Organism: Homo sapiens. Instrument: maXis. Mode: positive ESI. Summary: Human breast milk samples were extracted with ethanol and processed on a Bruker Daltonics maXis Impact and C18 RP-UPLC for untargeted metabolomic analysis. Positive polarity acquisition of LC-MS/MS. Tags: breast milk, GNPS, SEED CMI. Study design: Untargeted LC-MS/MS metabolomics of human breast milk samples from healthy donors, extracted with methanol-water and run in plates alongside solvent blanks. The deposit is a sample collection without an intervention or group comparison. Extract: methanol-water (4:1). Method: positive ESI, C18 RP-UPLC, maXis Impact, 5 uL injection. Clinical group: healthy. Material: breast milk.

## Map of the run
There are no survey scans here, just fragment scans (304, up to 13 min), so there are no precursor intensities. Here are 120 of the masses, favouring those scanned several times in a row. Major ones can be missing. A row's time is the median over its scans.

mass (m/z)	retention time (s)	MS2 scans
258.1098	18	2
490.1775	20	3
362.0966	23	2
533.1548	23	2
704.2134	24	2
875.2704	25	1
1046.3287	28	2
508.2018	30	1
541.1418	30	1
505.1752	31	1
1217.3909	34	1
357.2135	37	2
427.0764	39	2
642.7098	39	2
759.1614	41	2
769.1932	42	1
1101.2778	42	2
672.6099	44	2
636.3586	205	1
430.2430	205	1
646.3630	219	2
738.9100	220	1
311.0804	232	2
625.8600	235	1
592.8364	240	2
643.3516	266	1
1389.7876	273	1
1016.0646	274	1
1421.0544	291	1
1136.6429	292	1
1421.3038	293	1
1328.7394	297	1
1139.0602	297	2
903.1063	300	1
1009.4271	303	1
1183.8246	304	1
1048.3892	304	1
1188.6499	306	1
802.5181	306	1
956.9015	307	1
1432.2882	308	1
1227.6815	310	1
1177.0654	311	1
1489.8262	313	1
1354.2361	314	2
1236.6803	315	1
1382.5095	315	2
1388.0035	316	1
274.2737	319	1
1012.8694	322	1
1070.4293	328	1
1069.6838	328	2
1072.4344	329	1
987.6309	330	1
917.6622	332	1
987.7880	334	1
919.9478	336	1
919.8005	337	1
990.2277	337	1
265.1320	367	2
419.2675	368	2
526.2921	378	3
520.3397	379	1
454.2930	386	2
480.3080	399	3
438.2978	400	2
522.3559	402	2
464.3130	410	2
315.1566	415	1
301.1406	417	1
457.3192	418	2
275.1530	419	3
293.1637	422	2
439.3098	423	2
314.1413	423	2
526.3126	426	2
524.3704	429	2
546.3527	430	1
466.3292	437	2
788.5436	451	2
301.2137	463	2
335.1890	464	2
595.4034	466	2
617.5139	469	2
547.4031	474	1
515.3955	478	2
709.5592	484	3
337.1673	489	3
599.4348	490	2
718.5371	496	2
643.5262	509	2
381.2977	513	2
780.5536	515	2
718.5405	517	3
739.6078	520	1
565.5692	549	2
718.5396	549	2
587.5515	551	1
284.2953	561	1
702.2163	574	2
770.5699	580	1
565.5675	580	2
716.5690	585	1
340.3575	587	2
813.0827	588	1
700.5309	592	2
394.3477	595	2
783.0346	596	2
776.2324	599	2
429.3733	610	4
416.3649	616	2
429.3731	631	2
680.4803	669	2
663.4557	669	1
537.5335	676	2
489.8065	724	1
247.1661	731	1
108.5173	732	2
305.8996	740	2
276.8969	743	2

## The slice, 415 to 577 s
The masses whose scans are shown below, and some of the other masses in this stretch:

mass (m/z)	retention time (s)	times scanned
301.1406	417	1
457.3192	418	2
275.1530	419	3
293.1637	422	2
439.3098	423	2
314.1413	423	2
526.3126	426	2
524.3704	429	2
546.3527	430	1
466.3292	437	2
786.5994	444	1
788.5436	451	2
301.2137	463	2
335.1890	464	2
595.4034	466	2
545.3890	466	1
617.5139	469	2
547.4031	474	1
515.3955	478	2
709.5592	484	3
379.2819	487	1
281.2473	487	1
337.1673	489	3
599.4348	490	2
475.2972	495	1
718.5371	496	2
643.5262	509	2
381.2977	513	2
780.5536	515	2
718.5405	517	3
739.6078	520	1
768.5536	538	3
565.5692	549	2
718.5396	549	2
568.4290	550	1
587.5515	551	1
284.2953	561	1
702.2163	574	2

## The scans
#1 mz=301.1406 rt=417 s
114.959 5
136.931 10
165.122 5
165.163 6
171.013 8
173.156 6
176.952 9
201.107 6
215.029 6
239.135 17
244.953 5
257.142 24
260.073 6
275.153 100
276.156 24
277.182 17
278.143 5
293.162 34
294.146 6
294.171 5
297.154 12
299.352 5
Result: The ion is C16H22NaO4+. This ion alone may not settle the call. Some main peaks are unassigned, so the spectrum may be mixed.

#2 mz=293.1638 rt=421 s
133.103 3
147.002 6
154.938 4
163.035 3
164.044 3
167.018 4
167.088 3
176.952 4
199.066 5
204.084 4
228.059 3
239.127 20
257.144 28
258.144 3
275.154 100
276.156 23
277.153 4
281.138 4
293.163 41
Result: Mass differences fit H2O to 275.154. Ranked ion formulas (unconfirmed): C19H21N2O+, score 0.54. The first would be C19H20N2O as [M+H]+.

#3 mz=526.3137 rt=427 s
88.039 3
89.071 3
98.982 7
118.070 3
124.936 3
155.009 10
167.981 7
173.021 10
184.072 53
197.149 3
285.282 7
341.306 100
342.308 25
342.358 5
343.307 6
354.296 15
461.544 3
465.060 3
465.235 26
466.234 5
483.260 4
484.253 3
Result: Tentatively the lipid LPS 18:0 (C24H48NO9P, [M+H]+). Estimated probability 0.62.
Peak assignments:
- 341.306 C21H41O3+
- 184.072 C5H15NO4P+
- 173.021 C3H10O6P+

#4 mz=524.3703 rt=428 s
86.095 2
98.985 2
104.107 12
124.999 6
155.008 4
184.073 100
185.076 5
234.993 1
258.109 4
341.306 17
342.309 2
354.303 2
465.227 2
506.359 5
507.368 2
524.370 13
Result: Level 3: LPC 18:0 | C26H54NO7P | [M+H]+.
Peak assignments:
- 524.370 precursor
- 506.359 C26H53NO6P+
- 341.306 C21H41O3+
- 184.073 C5H15NO4P+
- 124.999 C2H6O4P+
- 104.107 C5H14NO+

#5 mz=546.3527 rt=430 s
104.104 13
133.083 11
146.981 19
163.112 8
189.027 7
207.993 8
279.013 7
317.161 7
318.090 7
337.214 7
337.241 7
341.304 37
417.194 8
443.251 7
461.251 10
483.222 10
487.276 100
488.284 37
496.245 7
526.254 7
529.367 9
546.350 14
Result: Elutes with scan 4, and together they fit one molecule, C26H54NO7P, as [M+H]+ there and [M+Na]+ here. That would make the ion C26H54NNaO7P+.

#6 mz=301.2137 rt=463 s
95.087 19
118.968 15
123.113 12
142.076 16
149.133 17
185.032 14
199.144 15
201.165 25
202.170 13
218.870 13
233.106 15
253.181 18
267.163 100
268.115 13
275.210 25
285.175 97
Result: Best ion formula, uncertain: C18H30NaO2+. A better scan would help confirm this. Some main peaks are unassigned, so the spectrum may be mixed.

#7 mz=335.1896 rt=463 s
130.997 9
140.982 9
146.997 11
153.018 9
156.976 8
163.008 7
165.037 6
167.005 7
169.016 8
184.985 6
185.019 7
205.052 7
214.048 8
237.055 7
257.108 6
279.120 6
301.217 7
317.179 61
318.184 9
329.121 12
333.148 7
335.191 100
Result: Mass differences fit H2O to 317.179. Ranked ion formulas (unconfirmed): C16H31O5S+, score 0.09.

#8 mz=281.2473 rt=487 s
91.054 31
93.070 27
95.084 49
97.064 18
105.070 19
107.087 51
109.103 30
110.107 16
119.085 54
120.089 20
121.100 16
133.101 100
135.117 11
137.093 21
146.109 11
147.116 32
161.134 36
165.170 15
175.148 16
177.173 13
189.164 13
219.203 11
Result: The ion is C18H33O2+. A better scan would help confirm this. Estimated probability 0.98.
Peak assignments:
- 147.116 C11H15+
- 146.109 C11H14+•
- 135.117 C10H15+
- 133.101 C10H13+
- 121.100 C9H13+
- 119.085 C9H11+
- 105.070 C8H9+
- 97.064 C6H9O+
- 95.084 C7H11+
- 93.070 C7H9+
- 91.054 C7H7+

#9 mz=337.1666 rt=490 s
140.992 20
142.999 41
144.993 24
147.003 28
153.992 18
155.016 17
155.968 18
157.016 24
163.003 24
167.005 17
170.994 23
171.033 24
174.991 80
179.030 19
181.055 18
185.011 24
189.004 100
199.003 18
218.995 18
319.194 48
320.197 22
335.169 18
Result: Reads as metal adduct ion. A better scan would help confirm this. Estimated probability 0.53.

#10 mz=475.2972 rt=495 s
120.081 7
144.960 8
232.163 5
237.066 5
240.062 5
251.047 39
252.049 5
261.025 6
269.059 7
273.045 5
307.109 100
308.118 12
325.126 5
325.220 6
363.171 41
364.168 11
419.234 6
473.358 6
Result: C28H44O4P+; most likely C28H43O4P as [M+H]+. No structure assigned. Estimated probability 0.87.
Peak assignments:
- 419.234 C24H36O4P+
- 363.171 C20H28O4P+
- 308.118 C16H21O4P+•
- 307.109 C16H20O4P+
- 237.066 C12H14O3P+

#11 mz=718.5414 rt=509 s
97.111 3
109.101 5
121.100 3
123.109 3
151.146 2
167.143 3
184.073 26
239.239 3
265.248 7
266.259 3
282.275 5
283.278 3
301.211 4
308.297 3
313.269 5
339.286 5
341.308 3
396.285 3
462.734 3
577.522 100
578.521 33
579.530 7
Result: The ion is C39H77NO8P+. A better scan would help confirm this.

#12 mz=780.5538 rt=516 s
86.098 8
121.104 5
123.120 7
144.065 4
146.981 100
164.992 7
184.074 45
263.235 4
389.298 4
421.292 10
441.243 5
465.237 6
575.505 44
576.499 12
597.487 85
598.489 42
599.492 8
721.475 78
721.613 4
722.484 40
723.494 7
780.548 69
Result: Tentatively the lipid PC 34:2 (C42H80NO8P, [M+Na]+). Estimated probability 0.59.
Peak assignments:
- 780.548 precursor
- 723.494 C39H73NaO8P+
- 722.484 C39H72NaO8P+•
- 721.475 C39H71NaO8P+
- 576.499 C36H66NO4+
- 465.237 C23H39NaO6P+
- 263.235 C16H32NaO+
- 164.992 C2H7NaO5P+
- 146.981 C2H5NaO4P+
- 144.065 C6H10NO3+

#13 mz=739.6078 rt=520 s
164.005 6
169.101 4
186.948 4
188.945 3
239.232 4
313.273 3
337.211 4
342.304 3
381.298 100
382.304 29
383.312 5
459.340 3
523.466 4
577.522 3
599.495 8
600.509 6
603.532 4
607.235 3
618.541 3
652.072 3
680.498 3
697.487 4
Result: The ion is C42H84NaO8+. A better scan would help confirm this. Estimated probability 0.91.
Peak assignments:
- 383.312 C21H44NaO4+

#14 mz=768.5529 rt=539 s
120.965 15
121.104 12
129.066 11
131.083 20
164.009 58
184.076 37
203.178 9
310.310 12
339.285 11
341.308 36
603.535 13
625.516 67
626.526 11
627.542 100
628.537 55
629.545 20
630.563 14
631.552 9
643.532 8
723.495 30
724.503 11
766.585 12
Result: The ion is C43H79NO8P+.

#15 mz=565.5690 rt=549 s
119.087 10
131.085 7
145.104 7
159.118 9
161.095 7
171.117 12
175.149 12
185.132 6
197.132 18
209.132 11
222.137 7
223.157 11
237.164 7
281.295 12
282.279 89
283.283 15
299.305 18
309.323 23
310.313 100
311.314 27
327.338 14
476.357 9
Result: The ion is C36H73N2O2+. A better scan would help confirm this.

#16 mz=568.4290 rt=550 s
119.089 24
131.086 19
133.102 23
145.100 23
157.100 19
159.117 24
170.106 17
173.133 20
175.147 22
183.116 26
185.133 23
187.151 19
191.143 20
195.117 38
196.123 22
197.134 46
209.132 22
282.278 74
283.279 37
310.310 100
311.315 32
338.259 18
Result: Low-mass fragments fit 173.133 C13H17+, 159.117 C12H15+, 157.100 C12H13+, 145.100 C11H13+, 133.102 C10H13+, 131.086 C10H11+.

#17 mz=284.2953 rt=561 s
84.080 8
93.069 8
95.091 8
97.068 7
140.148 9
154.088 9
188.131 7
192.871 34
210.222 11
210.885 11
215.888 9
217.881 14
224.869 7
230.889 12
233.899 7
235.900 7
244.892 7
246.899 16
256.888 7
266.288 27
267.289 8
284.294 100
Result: Best ion formula, uncertain: C18H38NO+.

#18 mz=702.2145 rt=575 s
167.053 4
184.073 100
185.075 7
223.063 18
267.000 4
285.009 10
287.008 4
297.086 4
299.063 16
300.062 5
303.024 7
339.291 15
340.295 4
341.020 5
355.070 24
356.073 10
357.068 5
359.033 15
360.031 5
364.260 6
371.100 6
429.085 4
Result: Reads as siloxane background ion. Estimated probability 0.95.

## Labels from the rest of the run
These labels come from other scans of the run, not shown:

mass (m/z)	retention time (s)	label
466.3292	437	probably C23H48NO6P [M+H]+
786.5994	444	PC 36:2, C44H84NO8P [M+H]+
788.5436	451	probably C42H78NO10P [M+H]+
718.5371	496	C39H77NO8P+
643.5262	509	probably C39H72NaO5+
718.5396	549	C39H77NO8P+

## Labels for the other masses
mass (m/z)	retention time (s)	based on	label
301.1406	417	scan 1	probably C16H22NaO4+ (the spectrum may be mixed)
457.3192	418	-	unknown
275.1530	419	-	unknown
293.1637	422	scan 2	unknown
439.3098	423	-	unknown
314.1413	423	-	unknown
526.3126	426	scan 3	tentatively LPS 18:0, C24H48NO9P [M+H]+
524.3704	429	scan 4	LPC 18:0, C26H54NO7P [M+H]+
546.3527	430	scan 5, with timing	probably [M+Na]+ of the molecule that gives 524.3704 (LPC 18:0)
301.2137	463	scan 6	tentatively C18H30NaO2+ (the spectrum may be mixed)
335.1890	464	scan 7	unknown
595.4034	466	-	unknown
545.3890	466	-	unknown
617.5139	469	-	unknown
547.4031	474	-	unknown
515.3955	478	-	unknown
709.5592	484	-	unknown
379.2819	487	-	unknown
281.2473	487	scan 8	probably C18H33O2+
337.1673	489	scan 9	probably a metal adduct ion
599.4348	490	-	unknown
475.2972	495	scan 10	probably C28H43O4P [M+H]+
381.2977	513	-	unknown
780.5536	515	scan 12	tentatively PC 34:2, C42H80NO8P [M+Na]+
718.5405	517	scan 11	probably C39H77NO8P+
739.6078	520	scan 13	probably C42H84NaO8+
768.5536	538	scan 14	probably C43H79NO8P+
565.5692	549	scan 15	probably C36H73N2O2+
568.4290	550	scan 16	unknown
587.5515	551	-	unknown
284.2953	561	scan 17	tentatively C18H38NO+
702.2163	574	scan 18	probably a siloxane background ion

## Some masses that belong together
- At 429 s, 2 masses probably come from one molecule, LPC 18:0 (C26H54NO7P): 524.3704 [M+H]+ and 546.3527 [M+Na]+.